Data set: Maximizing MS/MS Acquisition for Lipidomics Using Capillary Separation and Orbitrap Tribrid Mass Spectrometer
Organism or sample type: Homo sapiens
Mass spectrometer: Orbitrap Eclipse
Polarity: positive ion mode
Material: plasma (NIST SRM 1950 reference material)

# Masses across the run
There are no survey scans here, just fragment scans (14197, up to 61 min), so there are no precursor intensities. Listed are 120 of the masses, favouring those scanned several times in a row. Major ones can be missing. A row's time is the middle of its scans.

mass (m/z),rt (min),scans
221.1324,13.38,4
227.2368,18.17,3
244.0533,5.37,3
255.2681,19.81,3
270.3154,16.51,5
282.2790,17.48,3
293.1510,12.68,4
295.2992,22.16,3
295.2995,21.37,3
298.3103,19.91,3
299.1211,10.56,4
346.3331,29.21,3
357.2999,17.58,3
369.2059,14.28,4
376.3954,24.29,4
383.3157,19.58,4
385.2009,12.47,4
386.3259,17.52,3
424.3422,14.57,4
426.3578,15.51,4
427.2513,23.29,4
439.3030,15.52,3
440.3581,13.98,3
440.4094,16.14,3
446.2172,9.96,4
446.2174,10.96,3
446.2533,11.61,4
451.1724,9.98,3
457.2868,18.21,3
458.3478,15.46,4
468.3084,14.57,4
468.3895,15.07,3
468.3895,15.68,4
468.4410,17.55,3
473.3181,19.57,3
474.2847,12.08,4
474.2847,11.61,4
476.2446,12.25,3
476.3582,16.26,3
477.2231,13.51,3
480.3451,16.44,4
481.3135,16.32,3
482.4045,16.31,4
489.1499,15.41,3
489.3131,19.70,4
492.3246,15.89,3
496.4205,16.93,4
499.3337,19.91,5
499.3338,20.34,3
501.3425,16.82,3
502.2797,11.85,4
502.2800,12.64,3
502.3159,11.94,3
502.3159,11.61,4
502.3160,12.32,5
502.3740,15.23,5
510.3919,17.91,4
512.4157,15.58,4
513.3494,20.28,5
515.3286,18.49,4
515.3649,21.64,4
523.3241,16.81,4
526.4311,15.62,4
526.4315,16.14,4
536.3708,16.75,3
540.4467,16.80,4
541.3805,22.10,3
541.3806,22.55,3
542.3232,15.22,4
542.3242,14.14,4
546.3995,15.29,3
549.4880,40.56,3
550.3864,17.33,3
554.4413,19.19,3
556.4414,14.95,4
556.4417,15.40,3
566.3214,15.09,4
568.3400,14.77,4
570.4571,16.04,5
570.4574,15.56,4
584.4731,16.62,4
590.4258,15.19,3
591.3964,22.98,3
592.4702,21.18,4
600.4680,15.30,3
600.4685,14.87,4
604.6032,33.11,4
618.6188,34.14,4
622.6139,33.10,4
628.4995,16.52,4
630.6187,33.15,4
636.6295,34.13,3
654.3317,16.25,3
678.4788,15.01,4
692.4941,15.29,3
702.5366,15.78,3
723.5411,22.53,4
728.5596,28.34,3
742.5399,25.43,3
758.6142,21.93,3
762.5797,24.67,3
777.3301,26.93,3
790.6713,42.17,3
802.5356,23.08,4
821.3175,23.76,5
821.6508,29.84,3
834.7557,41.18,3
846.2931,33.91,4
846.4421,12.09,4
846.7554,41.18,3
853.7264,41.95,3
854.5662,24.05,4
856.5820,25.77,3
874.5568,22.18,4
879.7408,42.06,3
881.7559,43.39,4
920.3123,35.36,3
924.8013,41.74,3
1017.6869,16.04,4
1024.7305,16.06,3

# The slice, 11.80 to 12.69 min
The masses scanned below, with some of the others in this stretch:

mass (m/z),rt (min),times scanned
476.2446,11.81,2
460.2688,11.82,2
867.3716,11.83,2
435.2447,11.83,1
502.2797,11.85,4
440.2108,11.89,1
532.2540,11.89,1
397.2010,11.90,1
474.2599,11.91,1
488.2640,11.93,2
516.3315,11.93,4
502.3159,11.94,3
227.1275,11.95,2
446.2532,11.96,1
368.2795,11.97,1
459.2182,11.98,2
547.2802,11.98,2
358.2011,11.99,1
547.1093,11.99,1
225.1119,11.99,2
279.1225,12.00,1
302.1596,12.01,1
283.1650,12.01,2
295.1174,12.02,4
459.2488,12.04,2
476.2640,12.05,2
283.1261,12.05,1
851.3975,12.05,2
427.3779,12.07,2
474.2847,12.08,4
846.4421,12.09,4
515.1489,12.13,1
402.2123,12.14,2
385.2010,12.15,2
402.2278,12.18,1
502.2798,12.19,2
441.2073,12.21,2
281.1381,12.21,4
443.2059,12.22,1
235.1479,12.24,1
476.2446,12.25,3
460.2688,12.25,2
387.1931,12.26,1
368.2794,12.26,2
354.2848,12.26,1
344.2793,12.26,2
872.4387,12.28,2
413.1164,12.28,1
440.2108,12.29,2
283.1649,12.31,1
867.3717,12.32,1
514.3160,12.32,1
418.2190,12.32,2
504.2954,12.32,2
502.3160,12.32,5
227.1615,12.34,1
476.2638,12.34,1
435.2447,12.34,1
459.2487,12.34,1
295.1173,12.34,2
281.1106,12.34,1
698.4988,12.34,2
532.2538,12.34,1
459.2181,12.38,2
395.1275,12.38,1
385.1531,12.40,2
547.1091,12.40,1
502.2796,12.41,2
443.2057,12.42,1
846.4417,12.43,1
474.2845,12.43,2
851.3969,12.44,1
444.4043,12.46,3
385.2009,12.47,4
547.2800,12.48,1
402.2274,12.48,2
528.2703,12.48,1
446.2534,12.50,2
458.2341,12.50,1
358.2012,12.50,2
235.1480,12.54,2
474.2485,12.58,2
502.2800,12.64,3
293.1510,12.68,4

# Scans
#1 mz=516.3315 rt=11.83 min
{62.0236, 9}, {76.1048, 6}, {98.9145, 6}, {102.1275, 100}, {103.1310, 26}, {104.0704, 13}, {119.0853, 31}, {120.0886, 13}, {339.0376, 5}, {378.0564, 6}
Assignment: Formula candidates: C30H46NO6+, score 0.39. Low-mass fragments fit 119.0853 C9H11+, 104.0704 C4H10NO2+, 102.1275 C6H16N+.

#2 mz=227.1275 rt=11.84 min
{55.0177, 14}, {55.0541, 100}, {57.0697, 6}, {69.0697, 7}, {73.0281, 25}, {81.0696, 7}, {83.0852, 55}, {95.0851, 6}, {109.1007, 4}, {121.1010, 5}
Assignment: C12H19O4+; most likely C12H18O4 as [M+H]+. No structure assigned.
Structure candidates for C12H18O4 [M+H]+, most likely first:
  1,6-Bis(acryloyloxy)hexane, C=CC(=O)OCCCCCCOC(=O)C=C: 48%
  (3-methyl-5-prop-2-enoyloxypentyl) prop-2-enoate, C=CC(=O)OCCC(C)CCOC(=O)C=C: 7%
  2-prop-2-enoyloxyhexyl prop-2-enoate, C=CC(=O)OCC(CCCC)OC(=O)C=C: 4%
  5-prop-2-enoyloxyhexyl prop-2-enoate, C=CC(=O)OCCCCC(C)OC(=O)C=C: 4%
  none of these: 37%
Annotated peaks:
  55.0177 C3H3O+
  55.0541 C4H7+
  57.0697 C4H9+
  69.0697 C5H9+
  73.0281 C3H5O2+
  81.0696 C6H9+
  83.0852 C6H11+
  95.0851 C7H11+
  109.1007 C8H13+
  121.1010 C9H13+

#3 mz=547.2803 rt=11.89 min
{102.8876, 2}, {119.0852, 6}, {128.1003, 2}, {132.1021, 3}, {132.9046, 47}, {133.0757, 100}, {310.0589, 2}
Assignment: Low-mass fragments fit 133.0757 C8H9N2+, 119.0852 C9H11+.

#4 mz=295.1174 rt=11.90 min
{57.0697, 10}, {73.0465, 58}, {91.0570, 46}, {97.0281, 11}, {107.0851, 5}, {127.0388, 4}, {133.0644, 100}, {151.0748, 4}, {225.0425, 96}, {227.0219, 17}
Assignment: Reads as siloxane background ion.

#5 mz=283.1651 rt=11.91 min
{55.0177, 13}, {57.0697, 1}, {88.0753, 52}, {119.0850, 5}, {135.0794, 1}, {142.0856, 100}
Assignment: Ion formula probably C14H23N2O4+.
Annotated peaks:
  55.0177 C3H3O+
  88.0753 C4H10NO+
  119.0850 C9H11+
  142.0856 C7H12NO2+

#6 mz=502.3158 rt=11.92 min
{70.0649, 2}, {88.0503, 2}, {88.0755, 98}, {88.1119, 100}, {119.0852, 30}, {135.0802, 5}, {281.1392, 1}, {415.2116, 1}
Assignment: Formula candidates: C29H44NO6+, score 0.87. If C29H44NO6+: assigned product ions: 135.0802 C9H11O+, 119.0852 C9H11+.

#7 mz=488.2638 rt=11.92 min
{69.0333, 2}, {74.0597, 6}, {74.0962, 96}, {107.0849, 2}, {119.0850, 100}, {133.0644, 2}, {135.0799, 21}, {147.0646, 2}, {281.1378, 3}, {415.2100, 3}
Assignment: Formula candidates: C27H38NO7+, score 0.84. If C27H38NO7+: fragment formulas: 135.0799 C9H11O+, 119.0850 C9H11+.

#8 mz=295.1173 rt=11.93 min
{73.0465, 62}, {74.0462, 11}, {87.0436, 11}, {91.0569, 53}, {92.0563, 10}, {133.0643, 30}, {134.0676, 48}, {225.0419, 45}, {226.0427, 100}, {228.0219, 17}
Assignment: Reads as siloxane background ion. This scan alone may not settle the call.

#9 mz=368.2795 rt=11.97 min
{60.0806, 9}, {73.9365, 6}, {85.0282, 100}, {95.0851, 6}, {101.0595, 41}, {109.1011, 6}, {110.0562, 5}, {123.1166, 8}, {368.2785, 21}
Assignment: Ion formula C21H38NO4+; adduct and structure open. Likely class: Fatty Acyls.
Annotated peaks:
  60.0806 C3H10N+
  85.0282 C4H5O2+
  95.0851 C7H11+
  101.0595 C5H9O2+
  109.1011 C8H13+
  123.1166 C9H15+
  368.2785 C21H38NO4+ (precursor)

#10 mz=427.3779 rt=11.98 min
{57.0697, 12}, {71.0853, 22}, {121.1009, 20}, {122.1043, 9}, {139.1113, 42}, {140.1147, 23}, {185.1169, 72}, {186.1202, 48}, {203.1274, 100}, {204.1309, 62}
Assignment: C26H51O4+; most likely C26H50O4 as [M+H]+. No structure assigned. Likely class: Fatty Acyls.
Structure candidates for C26H50O4 [M+H]+, most likely first:
  bis (2ethylhexyl) sebacate, CCCCC(CC)COC(=O)CCCCCCCCC(=O)OCC(CC)CCCC: 10%
  Dioctyl sebacate, CCCCCCCCOC(=O)CCCCCCCCC(=O)OCCCCCCCC: 10%
  bis(6-methylheptyl) decanedioate, CC(C)CCCCCOC(=O)CCCCCCCCC(=O)OCCCCCC(C)C: 3%
  none of these: 77%
Annotated peaks:
  57.0697 C4H9+
  71.0853 C5H11+
  121.1009 C9H13+
  139.1113 C9H15O+
  185.1169 C10H17O3+
  203.1274 C10H19O4+

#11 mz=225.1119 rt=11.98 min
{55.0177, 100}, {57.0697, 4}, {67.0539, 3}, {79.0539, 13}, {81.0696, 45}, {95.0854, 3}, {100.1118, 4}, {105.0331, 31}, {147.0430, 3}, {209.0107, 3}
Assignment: C12H17O4+; most likely C12H16O4 as [M+H]+. No structure assigned.
Structure candidates for C12H16O4 [M+H]+, most likely first:
  (2-prop-2-enoyloxycyclohexyl) prop-2-enoate, C=CC(=O)OC1CCCCC1OC(=O)C=C: 8%
  (4-prop-2-enoyloxycyclohexyl) prop-2-enoate, C=CC(=O)OC1CCC(OC(=O)C=C)CC1: 8%
  (3-prop-2-enoyloxycyclohexyl) prop-2-enoate, C=CC(=O)OC1CCCC(OC(=O)C=C)C1: 3%
  none of these: 81%
Annotated peaks:
  55.0177 C3H3O+
  57.0697 C4H9+
  79.0539 C6H7+
  81.0696 C6H9+
  105.0331 C7H5O+

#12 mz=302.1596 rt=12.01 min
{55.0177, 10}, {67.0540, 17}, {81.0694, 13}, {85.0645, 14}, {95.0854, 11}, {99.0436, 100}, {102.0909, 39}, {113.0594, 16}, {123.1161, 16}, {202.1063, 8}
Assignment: Ion formula C14H24NO6+; adduct and structure open.
Annotated peaks:
  55.0177 C3H3O+
  67.0540 C5H7+
  81.0694 C6H9+
  85.0645 C5H9O+
  95.0854 C7H11+
  99.0436 C5H7O2+
  113.0594 C6H9O2+
  123.1161 C9H15+
  202.1063 C9H16NO4+

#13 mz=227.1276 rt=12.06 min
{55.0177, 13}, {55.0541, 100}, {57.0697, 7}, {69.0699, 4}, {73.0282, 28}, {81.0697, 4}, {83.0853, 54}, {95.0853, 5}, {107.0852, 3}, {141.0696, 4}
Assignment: C12H19O4+; most likely C12H18O4 as [M+H]+. No structure assigned.
Structure candidates for C12H18O4 [M+H]+, most likely first:
  1,6-Bis(acryloyloxy)hexane, C=CC(=O)OCCCCCCOC(=O)C=C: 48%
  (3-methyl-5-prop-2-enoyloxypentyl) prop-2-enoate, C=CC(=O)OCCC(C)CCOC(=O)C=C: 7%
  2-prop-2-enoyloxyhexyl prop-2-enoate, C=CC(=O)OCC(CCCC)OC(=O)C=C: 4%
  5-prop-2-enoyloxyhexyl prop-2-enoate, C=CC(=O)OCCCCC(C)OC(=O)C=C: 4%
  none of these: 37%
Annotated peaks:
  55.0177 C3H3O+
  55.0541 C4H7+
  57.0697 C4H9+
  69.0699 C5H9+
  73.0282 C3H5O2+
  81.0697 C6H9+
  83.0853 C6H11+
  95.0853 C7H11+
  141.0696 C11H9+

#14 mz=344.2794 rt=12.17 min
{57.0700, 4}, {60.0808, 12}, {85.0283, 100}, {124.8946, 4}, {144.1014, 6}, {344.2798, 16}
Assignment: Ion formula C19H38NO4+; adduct and structure open. Likely class: Fatty Acyls.
Annotated peaks:
  60.0808 C3H10N+
  85.0283 C4H5O2+
  144.1014 C7H14NO2+
  344.2798 C19H38NO4+ (precursor)

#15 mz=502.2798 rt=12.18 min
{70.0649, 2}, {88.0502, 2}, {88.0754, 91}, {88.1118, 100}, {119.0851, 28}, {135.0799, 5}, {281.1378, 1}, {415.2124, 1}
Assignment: Precursor ion composition C28H40NO7+; no structure assigned.
Annotated peaks:
  119.0851 C9H11+
  135.0799 C9H11O+

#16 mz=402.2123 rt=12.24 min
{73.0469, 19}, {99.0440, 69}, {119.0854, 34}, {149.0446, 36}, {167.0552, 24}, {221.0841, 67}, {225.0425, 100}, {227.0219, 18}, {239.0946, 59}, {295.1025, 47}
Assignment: Reads as siloxane background ion.

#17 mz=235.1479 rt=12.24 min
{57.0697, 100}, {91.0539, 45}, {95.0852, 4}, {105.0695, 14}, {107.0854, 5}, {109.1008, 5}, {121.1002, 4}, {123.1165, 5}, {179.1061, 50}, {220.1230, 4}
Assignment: Ion formula probably C18H19+.
Annotated peaks:
  57.0697 C4H9+
  91.0539 C7H7+
  95.0852 C7H11+
  105.0695 C8H9+
  107.0854 C8H11+
  109.1008 C8H13+

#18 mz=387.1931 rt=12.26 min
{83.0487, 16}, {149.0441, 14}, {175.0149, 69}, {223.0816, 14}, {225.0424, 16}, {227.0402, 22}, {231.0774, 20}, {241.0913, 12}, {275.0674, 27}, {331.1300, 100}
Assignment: Mass differences fit C4H8 to 331.1300. Low-mass fragments fit 149.0441 C5H9O5+, 83.0487 C5H7O+.

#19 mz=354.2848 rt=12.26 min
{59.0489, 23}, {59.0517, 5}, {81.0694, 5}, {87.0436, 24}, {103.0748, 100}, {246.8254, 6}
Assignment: C17H40NO6+; most likely C17H36O6 as [M+NH4]+. No structure assigned. Likely class: Organooxygen compounds.
Structure candidates for C17H36O6 [M+NH4]+, most likely first:
  CCCCOCCOCCOCOCCOCCOCCCC: 24%
  none of these: 76%
Annotated peaks:
  59.0489 C3H7O+
  81.0694 C6H9+
  87.0436 C4H7O2+
  103.0748 C5H11O2+

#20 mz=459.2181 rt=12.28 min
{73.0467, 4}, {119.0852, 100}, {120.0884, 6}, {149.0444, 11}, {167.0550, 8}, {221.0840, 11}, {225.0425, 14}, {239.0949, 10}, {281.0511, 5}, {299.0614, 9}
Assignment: Reads as siloxane background ion.

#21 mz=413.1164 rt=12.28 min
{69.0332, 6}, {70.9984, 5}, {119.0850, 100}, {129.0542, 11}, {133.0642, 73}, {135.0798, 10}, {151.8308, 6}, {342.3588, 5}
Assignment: Low-mass fragments fit 135.0798 C9H11O+, 129.0542 C6H9O3+, 119.0850 C9H11+, 69.0332 C4H5O+.

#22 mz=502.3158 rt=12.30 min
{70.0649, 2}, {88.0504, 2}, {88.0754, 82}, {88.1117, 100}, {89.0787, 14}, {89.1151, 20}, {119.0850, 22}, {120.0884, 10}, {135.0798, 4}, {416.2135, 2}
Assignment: Low-mass fragments fit 119.0850 C9H11+, 88.1117 C5H14N+, 88.0754 C4H10NO+.

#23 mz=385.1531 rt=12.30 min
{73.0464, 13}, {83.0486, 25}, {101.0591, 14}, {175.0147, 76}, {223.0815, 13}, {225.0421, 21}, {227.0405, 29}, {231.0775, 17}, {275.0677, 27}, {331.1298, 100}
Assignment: Low-mass fragments fit 101.0591 C5H9O2+, 83.0486 C5H7O+.

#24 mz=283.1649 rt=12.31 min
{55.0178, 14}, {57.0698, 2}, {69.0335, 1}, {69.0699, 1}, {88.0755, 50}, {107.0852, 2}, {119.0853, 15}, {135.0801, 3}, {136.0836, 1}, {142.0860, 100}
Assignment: Ion formula probably C14H23N2O4+.
Annotated peaks:
  55.0178 C3H3O+
  88.0755 C4H10NO+
  119.0853 C9H11+
  142.0860 C7H12NO2+

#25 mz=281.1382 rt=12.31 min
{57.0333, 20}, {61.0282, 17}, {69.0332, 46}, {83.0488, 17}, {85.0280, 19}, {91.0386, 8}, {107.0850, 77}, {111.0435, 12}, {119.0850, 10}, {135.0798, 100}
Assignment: Ion formula C15H21O5+; adduct and structure open.
Structure candidates for C15H22O6 [M+H-H2O]+, most likely first:
  Cc1ccc(C2OC(CO)C(O)C(C(O)CO)O2)cc1C: 27%
  Cc1ccc(C2OCC(O)C(C(O)C(O)CO)O2)cc1C: 9%
  Cc1ccc(C2OCC(O)C(C(O)C(O)CO)O2)c(C)c1: 7%
  none of these: 57%
Annotated peaks:
  57.0333 C3H5O+
  61.0282 C2H5O2+
  69.0332 C4H5O+
  83.0488 C5H7O+
  85.0280 C4H5O2+
  91.0386 C3H7O3+
  107.0850 C8H11+
  111.0435 C6H7O2+
  119.0850 C9H11+
  135.0798 C9H11O+

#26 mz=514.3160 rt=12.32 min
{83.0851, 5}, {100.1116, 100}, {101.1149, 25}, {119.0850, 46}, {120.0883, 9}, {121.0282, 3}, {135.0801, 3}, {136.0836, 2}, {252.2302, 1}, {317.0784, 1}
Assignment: Ion formula probably C30H44NO6+.
Annotated peaks:
  83.0851 C6H11+
  100.1116 C6H14N+
  119.0850 C9H11+

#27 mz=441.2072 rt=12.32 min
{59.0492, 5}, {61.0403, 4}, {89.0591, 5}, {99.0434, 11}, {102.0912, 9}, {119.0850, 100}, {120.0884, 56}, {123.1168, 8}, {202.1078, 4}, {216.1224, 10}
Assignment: Formula candidates: C17H33N2O11+, score 0.10. Low-mass fragments fit 123.1168 C9H15+, 119.0850 C9H11+, 102.0912 C5H12NO+, 99.0434 C5H7O2+.

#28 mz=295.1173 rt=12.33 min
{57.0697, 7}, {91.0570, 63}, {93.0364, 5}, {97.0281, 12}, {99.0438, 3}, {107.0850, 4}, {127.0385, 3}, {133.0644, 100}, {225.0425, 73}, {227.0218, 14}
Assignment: Ion formula probably C15H19O6+. Much of the strong signal is not assigned to this ion.

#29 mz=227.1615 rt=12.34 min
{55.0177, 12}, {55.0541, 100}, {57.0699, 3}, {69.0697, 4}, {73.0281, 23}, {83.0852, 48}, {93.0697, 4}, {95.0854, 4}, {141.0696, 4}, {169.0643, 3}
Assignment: Formula candidates: C11H24NaO3+, score 0.16.

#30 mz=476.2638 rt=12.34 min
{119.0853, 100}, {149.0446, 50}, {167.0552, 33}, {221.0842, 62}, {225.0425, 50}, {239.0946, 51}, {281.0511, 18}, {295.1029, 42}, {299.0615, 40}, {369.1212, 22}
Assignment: Low-mass fragments fit 119.0853 C9H11+.

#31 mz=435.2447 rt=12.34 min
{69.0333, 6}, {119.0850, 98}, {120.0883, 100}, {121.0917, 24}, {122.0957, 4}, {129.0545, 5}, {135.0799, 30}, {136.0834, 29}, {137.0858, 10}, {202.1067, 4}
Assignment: Low-mass fragments fit 135.0799 C9H11O+, 119.0850 C9H11+, 69.0333 C4H5O+.

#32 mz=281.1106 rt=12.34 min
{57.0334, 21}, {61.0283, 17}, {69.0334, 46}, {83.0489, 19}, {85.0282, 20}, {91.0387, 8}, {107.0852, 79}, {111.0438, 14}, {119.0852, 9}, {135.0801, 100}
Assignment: C13H17N2O5+; most likely C13H16N2O5 as [M+H]+. No structure assigned.
Annotated peaks:
  57.0334 C3H5O+
  61.0283 C2H5O2+
  69.0334 C4H5O+
  83.0489 C5H7O+
  85.0282 C4H5O2+
  91.0387 C3H7O3+
  107.0852 C8H11+
  111.0438 C6H7O2+
  119.0852 C9H11+
  135.0801 C9H11O+

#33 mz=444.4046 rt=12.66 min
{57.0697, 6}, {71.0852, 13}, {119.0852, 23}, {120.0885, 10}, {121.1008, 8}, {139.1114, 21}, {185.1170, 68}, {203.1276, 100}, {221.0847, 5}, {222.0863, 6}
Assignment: C26H54NO4+; most likely C26H50O4 as [M+NH4]+. No structure assigned.
Structure candidates for C26H50O4 [M+NH4]+, most likely first:
  bis (2ethylhexyl) sebacate, CCCCC(CC)COC(=O)CCCCCCCCC(=O)OCC(CC)CCCC: 22%
  Dioctyl sebacate, CCCCCCCCOC(=O)CCCCCCCCC(=O)OCCCCCCCC: 8%
  none of these: 70%
Annotated peaks:
  57.0697 C4H9+
  71.0852 C5H11+
  119.0852 C9H11+
  121.1008 C9H13+
  139.1114 C9H15O+
  185.1170 C10H17O3+
  203.1276 C10H19O4+

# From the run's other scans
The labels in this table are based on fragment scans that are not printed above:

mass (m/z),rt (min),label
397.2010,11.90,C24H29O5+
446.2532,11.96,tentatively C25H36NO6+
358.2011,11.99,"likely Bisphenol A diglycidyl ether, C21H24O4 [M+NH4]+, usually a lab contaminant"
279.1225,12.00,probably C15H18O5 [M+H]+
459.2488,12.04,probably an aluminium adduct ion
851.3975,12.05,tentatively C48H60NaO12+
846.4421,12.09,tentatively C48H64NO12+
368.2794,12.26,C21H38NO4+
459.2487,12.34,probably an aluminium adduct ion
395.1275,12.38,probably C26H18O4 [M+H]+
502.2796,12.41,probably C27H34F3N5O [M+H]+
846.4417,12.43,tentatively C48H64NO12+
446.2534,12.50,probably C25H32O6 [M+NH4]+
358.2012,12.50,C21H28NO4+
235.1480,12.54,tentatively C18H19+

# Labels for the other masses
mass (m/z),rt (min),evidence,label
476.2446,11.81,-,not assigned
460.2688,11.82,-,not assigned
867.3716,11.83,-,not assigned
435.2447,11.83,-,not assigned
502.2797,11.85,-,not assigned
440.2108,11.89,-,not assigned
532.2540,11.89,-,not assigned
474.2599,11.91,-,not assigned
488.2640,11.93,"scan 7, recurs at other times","not assigned (perhaps background, or a peak's tail)"
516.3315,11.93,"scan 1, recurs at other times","not assigned (perhaps background, or a peak's tail)"
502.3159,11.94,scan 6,not assigned
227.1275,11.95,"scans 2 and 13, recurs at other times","probably C12H18O4 [M+H]+ (perhaps background, or a peak's tail)"
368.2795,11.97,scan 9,C21H38NO4+
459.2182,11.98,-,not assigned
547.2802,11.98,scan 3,not assigned
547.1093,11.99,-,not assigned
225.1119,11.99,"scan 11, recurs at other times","probably C12H16O4 [M+H]+ (perhaps background, or a peak's tail)"
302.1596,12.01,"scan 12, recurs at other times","C14H24NO6+ (perhaps background, or a peak's tail)"
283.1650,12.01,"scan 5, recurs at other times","tentatively C14H23N2O4+ (perhaps background, or a peak's tail)"
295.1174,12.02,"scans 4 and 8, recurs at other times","probably a siloxane background ion (perhaps background, or a peak's tail)"
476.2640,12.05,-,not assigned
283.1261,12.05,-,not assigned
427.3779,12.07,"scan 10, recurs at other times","probably C26H50O4 [M+H]+ (perhaps background, or a peak's tail)"
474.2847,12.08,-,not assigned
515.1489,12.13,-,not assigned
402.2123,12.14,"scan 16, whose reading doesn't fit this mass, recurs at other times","not assigned (perhaps background, or a peak's tail)"
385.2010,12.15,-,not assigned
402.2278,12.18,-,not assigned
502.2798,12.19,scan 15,C28H40NO7+
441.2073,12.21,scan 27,not assigned
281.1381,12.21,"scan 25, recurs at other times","C15H21O5+ (perhaps background, or a peak's tail)"
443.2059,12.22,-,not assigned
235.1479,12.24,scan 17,tentatively C18H19+
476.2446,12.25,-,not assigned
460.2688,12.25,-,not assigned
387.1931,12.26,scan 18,not assigned
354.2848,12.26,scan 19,probably C17H36O6 [M+NH4]+
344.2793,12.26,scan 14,C19H38NO4+
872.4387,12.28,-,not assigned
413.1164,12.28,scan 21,not assigned
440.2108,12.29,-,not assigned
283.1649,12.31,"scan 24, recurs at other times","tentatively C14H23N2O4+ (perhaps background, or a peak's tail)"
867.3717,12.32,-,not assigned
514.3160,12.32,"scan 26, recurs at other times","tentatively C30H44NO6+ (perhaps background, or a peak's tail)"
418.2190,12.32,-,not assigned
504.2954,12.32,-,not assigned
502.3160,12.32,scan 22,not assigned
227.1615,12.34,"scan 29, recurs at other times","not assigned (perhaps background, or a peak's tail)"
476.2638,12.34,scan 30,not assigned
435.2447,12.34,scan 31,not assigned
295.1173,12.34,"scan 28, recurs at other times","tentatively C15H19O6+ (the spectrum may be mixed) (perhaps background, or a peak's tail)"
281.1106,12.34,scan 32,probably C13H16N2O5 [M+H]+
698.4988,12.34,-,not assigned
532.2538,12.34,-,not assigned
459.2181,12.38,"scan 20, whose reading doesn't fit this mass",not assigned
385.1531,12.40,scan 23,not assigned
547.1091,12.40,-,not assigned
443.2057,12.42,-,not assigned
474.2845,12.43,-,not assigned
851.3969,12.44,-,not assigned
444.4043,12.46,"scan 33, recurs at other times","probably C26H50O4 [M+NH4]+ (perhaps background, or a peak's tail)"
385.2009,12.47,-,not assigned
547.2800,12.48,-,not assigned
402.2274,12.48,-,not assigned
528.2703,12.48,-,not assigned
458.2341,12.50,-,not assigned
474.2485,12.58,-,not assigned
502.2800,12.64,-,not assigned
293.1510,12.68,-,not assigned